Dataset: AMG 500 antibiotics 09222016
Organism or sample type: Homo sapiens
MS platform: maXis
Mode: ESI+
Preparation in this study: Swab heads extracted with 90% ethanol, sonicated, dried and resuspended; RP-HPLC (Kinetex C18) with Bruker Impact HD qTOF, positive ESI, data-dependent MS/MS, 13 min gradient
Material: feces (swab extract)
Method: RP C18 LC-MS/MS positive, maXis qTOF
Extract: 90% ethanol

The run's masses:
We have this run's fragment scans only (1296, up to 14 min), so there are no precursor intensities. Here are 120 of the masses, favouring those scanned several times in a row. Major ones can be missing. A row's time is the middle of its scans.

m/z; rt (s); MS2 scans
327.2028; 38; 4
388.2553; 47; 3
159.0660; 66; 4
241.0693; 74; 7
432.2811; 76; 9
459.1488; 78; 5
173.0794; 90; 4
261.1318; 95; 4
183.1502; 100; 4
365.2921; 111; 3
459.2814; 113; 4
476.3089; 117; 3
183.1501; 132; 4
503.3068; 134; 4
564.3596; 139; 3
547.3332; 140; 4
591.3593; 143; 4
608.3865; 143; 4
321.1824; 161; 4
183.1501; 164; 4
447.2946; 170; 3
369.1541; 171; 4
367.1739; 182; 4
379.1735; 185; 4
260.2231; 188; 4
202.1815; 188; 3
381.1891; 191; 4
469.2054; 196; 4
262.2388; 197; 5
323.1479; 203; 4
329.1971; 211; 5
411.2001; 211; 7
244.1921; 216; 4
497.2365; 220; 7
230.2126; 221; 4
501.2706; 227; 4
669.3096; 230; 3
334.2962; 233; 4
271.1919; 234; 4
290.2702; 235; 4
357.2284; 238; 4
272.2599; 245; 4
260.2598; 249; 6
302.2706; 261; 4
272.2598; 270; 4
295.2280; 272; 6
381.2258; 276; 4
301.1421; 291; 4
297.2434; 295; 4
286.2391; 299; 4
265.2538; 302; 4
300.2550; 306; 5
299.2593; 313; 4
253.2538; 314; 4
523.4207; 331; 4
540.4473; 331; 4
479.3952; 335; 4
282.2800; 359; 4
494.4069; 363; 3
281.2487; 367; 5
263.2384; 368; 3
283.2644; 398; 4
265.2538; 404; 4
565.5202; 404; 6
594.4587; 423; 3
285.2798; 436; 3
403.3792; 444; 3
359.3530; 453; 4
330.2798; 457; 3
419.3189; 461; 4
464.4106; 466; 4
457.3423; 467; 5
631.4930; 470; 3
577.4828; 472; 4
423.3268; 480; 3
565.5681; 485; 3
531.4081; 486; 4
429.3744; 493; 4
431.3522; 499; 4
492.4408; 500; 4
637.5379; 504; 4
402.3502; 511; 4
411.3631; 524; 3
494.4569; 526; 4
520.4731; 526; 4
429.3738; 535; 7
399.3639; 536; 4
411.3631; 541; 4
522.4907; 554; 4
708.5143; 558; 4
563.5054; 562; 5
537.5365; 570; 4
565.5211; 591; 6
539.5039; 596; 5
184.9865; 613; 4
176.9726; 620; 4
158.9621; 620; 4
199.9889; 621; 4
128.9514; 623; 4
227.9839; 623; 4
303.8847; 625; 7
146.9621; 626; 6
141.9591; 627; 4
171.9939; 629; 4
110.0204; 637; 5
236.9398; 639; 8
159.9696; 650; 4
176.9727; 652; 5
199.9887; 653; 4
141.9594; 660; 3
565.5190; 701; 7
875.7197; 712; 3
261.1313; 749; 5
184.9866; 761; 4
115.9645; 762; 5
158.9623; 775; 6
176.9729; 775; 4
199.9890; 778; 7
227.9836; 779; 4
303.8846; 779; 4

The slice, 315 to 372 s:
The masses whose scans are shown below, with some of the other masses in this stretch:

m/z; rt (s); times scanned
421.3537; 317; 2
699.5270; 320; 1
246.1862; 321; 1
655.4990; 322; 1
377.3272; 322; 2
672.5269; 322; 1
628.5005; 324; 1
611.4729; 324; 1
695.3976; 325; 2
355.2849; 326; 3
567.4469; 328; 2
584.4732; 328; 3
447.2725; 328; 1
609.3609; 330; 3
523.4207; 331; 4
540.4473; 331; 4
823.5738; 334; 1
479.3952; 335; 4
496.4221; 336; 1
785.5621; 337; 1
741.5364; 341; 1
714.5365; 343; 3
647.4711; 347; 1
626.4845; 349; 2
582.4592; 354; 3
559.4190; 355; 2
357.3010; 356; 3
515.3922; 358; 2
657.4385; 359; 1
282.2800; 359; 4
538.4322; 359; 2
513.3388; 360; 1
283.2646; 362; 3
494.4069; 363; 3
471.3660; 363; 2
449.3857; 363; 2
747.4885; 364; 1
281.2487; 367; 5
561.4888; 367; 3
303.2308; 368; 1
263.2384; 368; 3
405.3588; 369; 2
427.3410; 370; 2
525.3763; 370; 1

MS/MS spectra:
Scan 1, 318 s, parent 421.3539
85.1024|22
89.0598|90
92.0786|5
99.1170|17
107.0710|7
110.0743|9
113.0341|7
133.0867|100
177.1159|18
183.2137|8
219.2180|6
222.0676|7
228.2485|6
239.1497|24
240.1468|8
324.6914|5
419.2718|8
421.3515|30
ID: C23H49O6+; most likely C23H48O6 as [M+H]+. No structure assigned. (p = 0.90). Likely class: Organooxygen compounds. A better scan would help confirm this.
Candidates for C23H48O6 [M+H]+, with the chance of each:
- 2-[2-[2-[2-(2-tridecoxyethoxy)ethoxy]ethoxy]ethoxy]ethanol, CCCCCCCCCCCCCOCCOCCOCCOCCOCCO: 41%
- CC(C)CC(C)CC(C)CC(C)COCCOCCOCCOCCOCCO: 3%
- CC(C)CC(C)CCCC(C)CCOCCOCCOCCOCCOCCO: 3%
- other: 53%
Peaks:
- 421.3515 precursor
- 239.1497 C10H23O6+ (C13H26 lost)
- 107.0710 C4H11O3+
- 99.1170 C7H15+

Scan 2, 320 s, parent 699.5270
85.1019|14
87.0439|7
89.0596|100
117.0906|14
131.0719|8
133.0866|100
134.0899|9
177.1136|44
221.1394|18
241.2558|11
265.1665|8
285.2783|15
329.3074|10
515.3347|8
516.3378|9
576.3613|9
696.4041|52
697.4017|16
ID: C36H75O12+; most likely C36H74O12 as [M+H]+. No structure assigned. (p = 0.89). Likely class: Organooxygen compounds.
Candidates for C36H74O12 [M+H]+, with the chance of each:
- CCCCCCCCCCCCCCOCCOCCOCCOCCOCCOCCOCCOCCOCCOCCOCCO: 47%
- other: 53%
Peaks:
- 329.3074 C20H41O3+
- 285.2783 C18H37O2+
- 265.1665 C12H25O6+
- 221.1394 C10H21O5+
- 177.1136 C8H17O4+
- 133.0866 C6H13O3+
- 117.0906 C6H13O2+
- 89.0596 C4H9O2+
- 87.0439 C4H7O2+
- 85.1019 C6H13+

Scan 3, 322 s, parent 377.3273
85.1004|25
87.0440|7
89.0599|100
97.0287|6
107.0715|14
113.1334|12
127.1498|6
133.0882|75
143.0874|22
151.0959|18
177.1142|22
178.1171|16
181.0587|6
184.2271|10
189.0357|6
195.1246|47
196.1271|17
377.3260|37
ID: Composition C21H45O5+; not identified further. A better scan would help confirm this.

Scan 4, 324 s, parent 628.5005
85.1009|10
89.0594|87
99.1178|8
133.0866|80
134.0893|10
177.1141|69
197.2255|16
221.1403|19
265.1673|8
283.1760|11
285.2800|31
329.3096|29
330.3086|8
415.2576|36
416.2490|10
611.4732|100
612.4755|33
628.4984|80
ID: Composition C32H70NO10+; not identified further. (p = 0.98). Likely class: Organooxygen compounds.
Peaks:
- 628.4984 precursor
- 611.4732 C32H67O10+ (NH3 lost)
- 416.2490 C17H38NO10+
- 329.3096 C23H39N+•
- 285.2800 C18H37O2+
- 283.1760 C12H27O7+
- 221.1403 C13H19NO2+•
- 197.2255 C14H29+
- 177.1141 C11H15NO+•
- 133.0866 C6H13O3+
- 99.1178 C7H15+
- 89.0594 C4H9O2+
- 85.1009 C6H13+

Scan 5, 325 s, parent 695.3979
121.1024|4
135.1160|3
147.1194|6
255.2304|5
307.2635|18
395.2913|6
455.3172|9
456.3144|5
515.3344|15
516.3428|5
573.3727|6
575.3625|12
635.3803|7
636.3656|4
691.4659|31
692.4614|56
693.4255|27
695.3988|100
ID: Mass differences fit C2H4O2 to 635.3803, C6H12O6 to 515.3344. Low-mass fragments fit 121.1024 C9H13+.

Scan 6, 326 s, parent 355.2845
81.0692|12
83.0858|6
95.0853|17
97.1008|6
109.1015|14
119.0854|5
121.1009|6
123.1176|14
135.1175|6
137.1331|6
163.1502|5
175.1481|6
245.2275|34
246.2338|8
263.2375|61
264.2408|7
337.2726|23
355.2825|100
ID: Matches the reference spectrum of MG 18:2: C21H38O4, ion [M+H]+. (monoacylglycerol).
Peaks:
- 355.2825 precursor
- 337.2726 C21H37O3+ (H2O lost)
- 263.2375 C18H31O+ (C3H8O3 lost)
- 245.2275 C18H29+
- 175.1481 C13H19+
- 137.1331 C10H17+
- 135.1175 C10H15+
- 123.1176 C9H15+
- 121.1009 C9H13+
- 119.0854 C9H11+
- 109.1015 C8H13+
- 97.1008 C7H13+
- 95.0853 C7H11+
- 83.0858 C6H11+
- 81.0692 C6H9+

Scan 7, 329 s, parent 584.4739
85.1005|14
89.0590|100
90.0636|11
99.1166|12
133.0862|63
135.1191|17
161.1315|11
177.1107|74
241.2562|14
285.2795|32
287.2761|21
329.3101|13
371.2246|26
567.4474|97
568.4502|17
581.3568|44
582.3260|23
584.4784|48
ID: Tentatively CCCCCCCCCCCCCCOCCOCCOCCOCCOCCOCCOCCOCCO or a related isomer (C30H62O9, [M+NH4]+). A better scan would help confirm this. (p = 0.62).
Peaks:
- 584.4784 precursor
- 567.4474 C30H63O9+ (NH3 lost)
- 285.2795 C18H37O2+
- 133.0862 C6H13O3+
- 99.1166 C7H15+
- 89.0590 C4H9O2+
- 85.1005 C6H13+

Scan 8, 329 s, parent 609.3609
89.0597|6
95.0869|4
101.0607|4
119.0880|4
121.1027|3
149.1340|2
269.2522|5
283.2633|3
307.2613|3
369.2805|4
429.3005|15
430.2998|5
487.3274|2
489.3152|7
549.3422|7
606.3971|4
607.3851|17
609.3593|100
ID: Mass differences fit C2H4O2 to 549.3422, C6H12O6 to 429.3005. Low-mass fragments fit 101.0607 C5H9O2+, 89.0597 C4H9O2+. Commonly read as 89.0597 (polyethylene glycol unit), though other structures fit.

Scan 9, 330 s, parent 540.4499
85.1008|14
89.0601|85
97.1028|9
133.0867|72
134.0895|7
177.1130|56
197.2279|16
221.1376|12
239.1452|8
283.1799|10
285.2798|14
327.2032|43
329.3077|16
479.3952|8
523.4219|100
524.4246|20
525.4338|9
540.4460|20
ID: Tentatively CCCCCCCCCCCCCCOCCOCCOCCOCCOCCOCCOCCO or a related isomer (C28H58O8, [M+NH4]+). (p = 0.50). Likely class: Organooxygen compounds.
Peaks:
- 540.4460 precursor
- 523.4219 C28H59O8+ (NH3 lost)
- 479.3952 C26H55O7+ (C2H7NO lost)
- 327.2032 C14H31O8+
- 285.2798 C18H37O2+
- 197.2279 C14H29+
- 85.1008 C6H13+

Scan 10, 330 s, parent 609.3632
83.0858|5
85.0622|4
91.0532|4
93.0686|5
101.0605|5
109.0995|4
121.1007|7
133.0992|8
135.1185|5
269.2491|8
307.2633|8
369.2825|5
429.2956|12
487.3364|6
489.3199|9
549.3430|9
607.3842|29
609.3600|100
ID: Mass differences fit C2H4O2 to 549.3430. Low-mass fragments fit 121.1007 C9H13+, 101.0605 C5H9O2+, 83.0858 C6H11+.

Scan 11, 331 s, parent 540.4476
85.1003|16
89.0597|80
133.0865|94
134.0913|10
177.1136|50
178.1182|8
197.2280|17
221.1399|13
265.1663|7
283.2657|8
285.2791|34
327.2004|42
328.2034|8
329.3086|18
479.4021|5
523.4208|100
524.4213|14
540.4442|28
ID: Tentatively CCCCCCCCCCCCCCOCCOCCOCCOCCOCCOCCOCCO or a related isomer (C28H58O8, [M+NH4]+). (p = 0.51). Likely class: Organooxygen compounds.
Peaks:
- 540.4442 precursor
- 523.4208 C28H59O8+ (NH3 lost)
- 327.2004 C14H31O8+
- 285.2791 C18H37O2+
- 265.1663 C12H25O6+
- 197.2280 C14H29+
- 85.1003 C6H13+

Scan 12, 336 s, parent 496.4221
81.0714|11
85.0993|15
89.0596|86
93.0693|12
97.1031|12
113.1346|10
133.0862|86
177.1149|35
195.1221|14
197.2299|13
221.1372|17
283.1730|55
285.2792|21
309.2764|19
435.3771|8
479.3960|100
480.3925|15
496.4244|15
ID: Composition C26H58NO7+; not identified further. (p = 0.97). Likely class: Organooxygen compounds.
Peaks:
- 496.4244 precursor
- 480.3925 C25H54NO7+ (CH4 lost)
- 479.3960 C26H55O7+ (NH3 lost)
- 195.1221 C8H19O5+
- 93.0693 C7H9+

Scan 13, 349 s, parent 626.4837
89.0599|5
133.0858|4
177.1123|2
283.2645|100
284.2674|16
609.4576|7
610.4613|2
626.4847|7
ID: Tentatively CCCCCCCCCCCCCCCC(=O)OCCOCCOCCOCCOCCOCCOCCOCCO or a related isomer (C32H64O10, [M+NH4]+). (p = 0.69). Likely class: Fatty Acyls.
Peaks:
- 626.4847 precursor
- 609.4576 C32H65O10+ (NH3 lost)
- 283.2645 C18H35O2+
- 133.0858 C6H13O3+
- 89.0599 C4H9O2+

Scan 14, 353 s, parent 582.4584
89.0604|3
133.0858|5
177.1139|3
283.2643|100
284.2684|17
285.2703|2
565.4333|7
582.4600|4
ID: [M+NH4]+ of C30H60O9; probably CCCCCCCCCCCCCCCC(=O)OCCOCCOCCOCCOCCOCCOCCO or a near isomer. (p = 0.75). Likely class: Fatty Acyls.
Peaks:
- 582.4600 precursor
- 565.4333 C30H61O9+ (NH3 lost)
- 283.2643 C18H35O2+
- 133.0858 C6H13O3+

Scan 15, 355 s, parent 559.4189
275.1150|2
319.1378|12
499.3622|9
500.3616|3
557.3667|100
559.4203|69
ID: Composition C29H60NaO8+; not identified further. Another ion of the same compound would help confirm this.

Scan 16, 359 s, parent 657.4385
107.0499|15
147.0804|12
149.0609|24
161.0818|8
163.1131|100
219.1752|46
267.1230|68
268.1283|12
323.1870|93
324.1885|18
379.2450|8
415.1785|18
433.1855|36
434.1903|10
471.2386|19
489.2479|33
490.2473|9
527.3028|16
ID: [M+H]+ of C39H60O8; best candidate, uncertain: CC(C)(C)c1cc(CCC(=O)OCC(CO)(CO)COC(=O)CCc2cc(C(C)(C)C)c(O)c(C(C)(C)C)c2)cc(C(C)(C)C)c1O. (p = 0.62). Likely class: Benzene and substituted derivatives.
Candidates for C39H60O8 [M+H]+, with the chance of each:
- CC(C)(C)c1cc(CCC(=O)OCC(CO)(CO)COC(=O)CCc2cc(C(C)(C)C)c(O)c(C(C)(C)C)c2)cc(C(C)(C)C)c1O: 62%
- CC(C)(C)c1cc(CCC(=O)OCC(C)(COC(=O)CCc2cc(C(C)(C)C)c(O)c(C(C)(C)C)c2)C(O)O)cc(C(C)(C)C)c1O: 7%
- other: 31%
Peaks:
- 527.3028 C31H43O7+ (C8H18O lost)
- 489.2479 C27H37O8+ (C12H24 lost)
- 471.2386 C27H35O7+ (C12H26O lost)
- 433.1855 C23H29O8+
- 415.1785 C23H27O7+
- 323.1870 C18H27O5+
- 267.1230 C14H19O5+
- 219.1752 C15H23O+
- 163.1131 C11H15O+
- 161.0818 C7H13O4+
- 149.0609 C9H9O2+
- 147.0804 C10H11O+
- 107.0499 C7H7O+

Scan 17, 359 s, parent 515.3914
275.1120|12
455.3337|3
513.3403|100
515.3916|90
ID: Composition C27H56NaO7+; not identified further. Another ion of the same compound would help confirm this.

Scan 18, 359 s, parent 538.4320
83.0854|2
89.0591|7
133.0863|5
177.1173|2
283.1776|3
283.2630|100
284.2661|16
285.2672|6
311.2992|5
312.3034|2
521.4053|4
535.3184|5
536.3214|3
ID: [M+NH4]+ of C28H56O8; probably CCCCCCCCCCCCCCCC(=O)OCCOCCOCCOCCOCCOCCO or a near isomer. (p = 0.71). Likely class: Fatty Acyls.
Peaks:
- 521.4053 C28H57O8+ (NH3 lost)
- 283.2630 C18H35O2+

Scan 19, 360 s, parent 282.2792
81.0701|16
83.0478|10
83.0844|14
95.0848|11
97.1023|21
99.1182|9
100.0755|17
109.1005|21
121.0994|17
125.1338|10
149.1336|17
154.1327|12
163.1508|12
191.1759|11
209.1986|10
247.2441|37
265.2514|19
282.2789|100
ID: Composition C18H36NO+; not identified further. May be an in-source fragment.

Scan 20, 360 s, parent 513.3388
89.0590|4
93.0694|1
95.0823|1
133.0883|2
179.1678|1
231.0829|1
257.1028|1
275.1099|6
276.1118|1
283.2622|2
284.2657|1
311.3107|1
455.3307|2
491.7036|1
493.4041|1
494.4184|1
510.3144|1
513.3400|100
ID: Low-mass fragments fit 93.0694 C7H9+, 89.0590 C4H9O2+. Commonly read as 89.0590 (polyethylene glycol unit), though other structures fit.

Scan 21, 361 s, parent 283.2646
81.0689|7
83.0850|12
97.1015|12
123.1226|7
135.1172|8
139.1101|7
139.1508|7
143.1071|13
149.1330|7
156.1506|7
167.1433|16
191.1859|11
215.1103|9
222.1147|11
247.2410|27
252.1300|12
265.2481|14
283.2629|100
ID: Ion formula probably C18H35O2+. May be an in-source fragment.

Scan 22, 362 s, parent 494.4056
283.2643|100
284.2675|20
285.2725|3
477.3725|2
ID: Composition C26H56NO7+; not identified further. Much of the strong signal is not assigned to this ion.

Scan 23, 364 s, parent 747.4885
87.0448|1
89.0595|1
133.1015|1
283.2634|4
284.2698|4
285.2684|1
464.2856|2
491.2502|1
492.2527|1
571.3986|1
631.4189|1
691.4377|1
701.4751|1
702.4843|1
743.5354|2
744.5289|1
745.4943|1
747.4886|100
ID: Low-mass fragments fit 133.1015 C10H13+, 89.0595 C4H9O2+, 87.0448 C4H7O2+. Commonly read as 89.0595 (polyethylene glycol unit), though other structures fit.

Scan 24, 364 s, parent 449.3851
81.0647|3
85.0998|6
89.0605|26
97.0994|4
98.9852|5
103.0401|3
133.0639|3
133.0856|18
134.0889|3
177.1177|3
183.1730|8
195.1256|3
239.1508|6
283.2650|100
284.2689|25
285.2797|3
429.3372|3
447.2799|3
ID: Composition C25H53O6+; not identified further. A better scan would help confirm this. Much of the strong signal is not assigned to this ion.

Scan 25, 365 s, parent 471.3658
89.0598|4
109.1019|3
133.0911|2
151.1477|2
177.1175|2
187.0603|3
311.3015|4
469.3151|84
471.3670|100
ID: Ion formula probably C25H52NaO6+. Another ion of the same compound would help confirm this.

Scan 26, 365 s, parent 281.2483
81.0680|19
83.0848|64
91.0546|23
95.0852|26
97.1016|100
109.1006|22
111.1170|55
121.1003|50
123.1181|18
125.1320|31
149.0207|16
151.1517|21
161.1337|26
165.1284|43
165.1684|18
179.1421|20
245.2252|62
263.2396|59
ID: A weak lead: FA 18:2, C18H32O2, [M+H]+. (p = 0.52).
Peaks:
- 245.2252 C18H29+ (2 H2O lost)
- 165.1284 C11H17O+ (C7H16O lost)
- 125.1320 C9H17+ (C9H16O2 lost)
- 123.1181 C9H15+ (C9H18O2 lost)
- 111.1170 C8H15+ (C10H18O2 lost)
- 109.1006 C8H13+ (C10H20O2 lost)
- 97.1016 C7H13+ (C11H20O2 lost)
- 95.0852 C7H11+ (C11H22O2 lost)
- 91.0546 C7H7+
- 83.0848 C6H11+ (C12H22O2 lost)

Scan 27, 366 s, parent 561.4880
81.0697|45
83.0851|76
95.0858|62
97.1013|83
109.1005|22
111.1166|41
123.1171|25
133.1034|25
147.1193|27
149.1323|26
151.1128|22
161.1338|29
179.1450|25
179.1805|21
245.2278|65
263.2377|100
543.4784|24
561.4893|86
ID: Comes out with scan 26, and together they fit one molecule, C18H32O2, as [M+H]+ there and [2M+H]+ here. The ion is then C36H65O4+.
Peaks:
- 561.4893 precursor
- 543.4784 C36H63O3+ (H2O lost)
- 263.2377 C18H31O+
- 245.2278 C18H29+
- 179.1805 C13H23+
- 161.1338 C12H17+
- 151.1128 C10H15O+
- 149.1323 C11H17+
- 123.1171 C9H15+
- 111.1166 C8H15+
- 109.1005 C8H13+
- 97.1013 C7H13+
- 95.0858 C7H11+
- 83.0851 C6H11+
- 81.0697 C6H9+

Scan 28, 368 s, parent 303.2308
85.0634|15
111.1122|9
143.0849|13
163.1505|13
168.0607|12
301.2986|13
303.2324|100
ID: Comes out with scan 26, and the two masses fit one molecule, C18H32O2, as [M+H]+ there and [M+Na]+ here. That would make the ion C18H32NaO2+.

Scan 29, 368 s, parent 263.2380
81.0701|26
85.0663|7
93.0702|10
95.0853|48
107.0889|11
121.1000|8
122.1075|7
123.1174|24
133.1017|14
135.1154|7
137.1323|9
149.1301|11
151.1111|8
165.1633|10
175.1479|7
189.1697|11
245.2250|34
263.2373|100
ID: Elutes with scan 26, and together they fit one molecule, C18H32O2, as [M+H]+ there and [M+H-H2O]+ here. So this ion is probably C18H31O+.
Peaks:
- 263.2373 precursor
- 175.1479 C13H19+ (C5H12O lost)
- 165.1633 C12H21+ (C6H10O lost)
- 151.1111 C10H15O+ (C8H16 lost)
- 137.1323 C10H17+ (C8H14O lost)
- 133.1017 C10H13+ (C8H18O lost)
- 123.1174 C9H15+ (C9H16O lost)
- 95.0853 C7H11+ (C11H20O lost)
- 93.0702 C7H9+ (C11H22O lost)
- 81.0701 C6H9+ (C12H22O lost)

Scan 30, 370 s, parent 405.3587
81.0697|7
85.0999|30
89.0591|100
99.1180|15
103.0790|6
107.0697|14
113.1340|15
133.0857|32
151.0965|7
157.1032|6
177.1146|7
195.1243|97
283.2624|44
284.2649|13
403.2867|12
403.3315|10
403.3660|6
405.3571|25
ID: Tentatively 2-[2-[2-(2-pentadecoxyethoxy)ethoxy]ethoxy]ethanol, CCCCCCCCCCCCCCCOCCOCCOCCOCCO or a related isomer (C23H48O5, [M+H]+). (p = 0.60). Likely class: Organooxygen compounds. A better scan would help confirm this.
Peaks:
- 405.3571 precursor
- 195.1243 C8H19O5+
- 151.0965 C6H15O4+
- 107.0697 C4H11O3+
- 99.1180 C7H15+
- 81.0697 C6H9+

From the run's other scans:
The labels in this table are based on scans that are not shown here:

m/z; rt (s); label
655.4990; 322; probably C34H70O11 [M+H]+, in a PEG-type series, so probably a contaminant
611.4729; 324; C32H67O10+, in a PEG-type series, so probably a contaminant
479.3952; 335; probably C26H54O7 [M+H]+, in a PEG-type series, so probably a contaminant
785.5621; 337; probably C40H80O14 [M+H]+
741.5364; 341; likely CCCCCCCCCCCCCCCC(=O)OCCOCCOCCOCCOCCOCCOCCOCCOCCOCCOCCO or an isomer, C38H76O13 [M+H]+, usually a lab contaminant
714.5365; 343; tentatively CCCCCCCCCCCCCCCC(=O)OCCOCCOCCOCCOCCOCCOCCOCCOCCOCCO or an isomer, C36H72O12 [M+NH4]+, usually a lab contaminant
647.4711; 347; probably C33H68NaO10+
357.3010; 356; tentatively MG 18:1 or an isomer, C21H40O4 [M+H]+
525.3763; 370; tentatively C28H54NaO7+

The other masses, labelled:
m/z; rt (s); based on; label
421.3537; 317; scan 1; probably C23H48O6 [M+H]+
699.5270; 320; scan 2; probably C36H74O12 [M+H]+, in a PEG-type series, so probably a contaminant
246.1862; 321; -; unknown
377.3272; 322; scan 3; probably C21H45O5+
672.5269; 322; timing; probably [M+NH4]+ of the molecule that gives 655.4990 (C34H70O11), in a PEG-type series, so probably a contaminant
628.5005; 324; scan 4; C32H70NO10+, in a PEG-type series, so probably a contaminant
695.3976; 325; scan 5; unknown
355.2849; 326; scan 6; putatively MG 18:2, C21H38O4 [M+H]+
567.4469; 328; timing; probably [M+H]+ of the molecule that gives 584.4732 (tentatively CCCCCCCCCCCCCCOCCOCCOCCOCCOCCOCCOCCOCCO or an isomer), usually a lab contaminant
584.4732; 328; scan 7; tentatively CCCCCCCCCCCCCCOCCOCCOCCOCCOCCOCCOCCOCCO or an isomer, C30H62O9 [M+NH4]+, usually a lab contaminant
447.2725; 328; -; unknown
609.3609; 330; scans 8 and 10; unknown
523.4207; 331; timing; probably [M+H]+ of the molecule that gives 540.4473 (tentatively CCCCCCCCCCCCCCOCCOCCOCCOCCOCCOCCOCCO or an isomer), usually a lab contaminant
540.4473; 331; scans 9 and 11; tentatively CCCCCCCCCCCCCCOCCOCCOCCOCCOCCOCCOCCO or an isomer, C28H58O8 [M+NH4]+, usually a lab contaminant
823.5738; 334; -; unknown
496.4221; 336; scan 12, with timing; probably [M+NH4]+ of the molecule that gives 479.3952 (C26H54O7), in a PEG-type series, so probably a contaminant
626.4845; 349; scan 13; tentatively CCCCCCCCCCCCCCCC(=O)OCCOCCOCCOCCOCCOCCOCCOCCO or an isomer, C32H64O10 [M+NH4]+, usually a lab contaminant
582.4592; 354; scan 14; likely CCCCCCCCCCCCCCCC(=O)OCCOCCOCCOCCOCCOCCOCCO or an isomer, C30H60O9 [M+NH4]+, usually a lab contaminant
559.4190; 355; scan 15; probably C29H60NaO8+
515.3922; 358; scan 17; probably C27H56NaO7+
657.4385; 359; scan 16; tentatively CC(C)(C)c1cc(CCC(=O)OCC(CO)(CO)COC(=O)CCc2cc(C(C)(C)C)c(O)c(C(C)(C)C)c2)cc(C(C)(C)C)c1O, C39H60O8 [M+H]+, usually a lab contaminant
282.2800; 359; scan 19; probably C18H36NO+
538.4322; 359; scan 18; likely CCCCCCCCCCCCCCCC(=O)OCCOCCOCCOCCOCCOCCO or an isomer, C28H56O8 [M+NH4]+, usually a lab contaminant
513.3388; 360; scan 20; unknown
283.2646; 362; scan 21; tentatively C18H35O2+
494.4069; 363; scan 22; probably C26H56NO7+ (the spectrum may be mixed)
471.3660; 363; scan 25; tentatively C25H52NaO6+
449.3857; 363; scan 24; probably C25H53O6+ (the spectrum may be mixed)
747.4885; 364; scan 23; unknown
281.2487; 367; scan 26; tentatively FA 18:2, C18H32O2 [M+H]+
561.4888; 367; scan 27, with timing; probably [2M+H]+ of the molecule that gives 281.2487 (tentatively FA 18:2)
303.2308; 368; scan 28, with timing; probably [M+Na]+ of the molecule that gives 281.2487 (tentatively FA 18:2)
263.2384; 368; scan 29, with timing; probably [M+H-H2O]+ of the molecule that gives 281.2487 (tentatively FA 18:2)
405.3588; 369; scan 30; tentatively 2-[2-[2-(2-pentadecoxyethoxy)ethoxy]ethoxy]ethanol or an isomer, C23H48O5 [M+H]+, usually a lab contaminant
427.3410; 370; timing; probably [M+Na]+ of the molecule that gives 405.3588 (C23H48O5), usually a lab contaminant

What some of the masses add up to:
- At 322 s, 2 masses probably come from one molecule, C34H70O11, in a PEG-type series, so probably a contaminant: 655.4990 [M+H]+ and 672.5269 [M+NH4]+.
- At 328 s, 2 masses probably come from one molecule, tentatively CCCCCCCCCCCCCCOCCOCCOCCOCCOCCOCCOCCOCCO or an isomer (C30H62O9), usually a lab contaminant: 584.4732 [M+NH4]+ and 567.4469 [M+H]+.
- At 331 s, 2 masses probably come from one molecule, tentatively CCCCCCCCCCCCCCOCCOCCOCCOCCOCCOCCOCCO or an isomer (C28H58O8), usually a lab contaminant: 540.4473 [M+NH4]+ and 523.4207 [M+H]+.
- At 335 s, 2 masses probably come from one molecule, C26H54O7, in a PEG-type series, so probably a contaminant: 479.3952 [M+H]+ and 496.4221 [M+NH4]+.
- At 367 s, 4 masses probably come from one molecule, tentatively FA 18:2 (C18H32O2): 281.2487 [M+H]+, 303.2308 [M+Na]+, 263.2384 [M+H-H2O]+ and 561.4888 [2M+H]+.
- At 369 s, 2 masses probably come from one molecule, tentatively 2-[2-[2-(2-pentadecoxyethoxy)ethoxy]ethoxy]ethanol or an isomer (C23H48O5), usually a lab contaminant: 405.3588 [M+H]+ and 427.3410 [M+Na]+.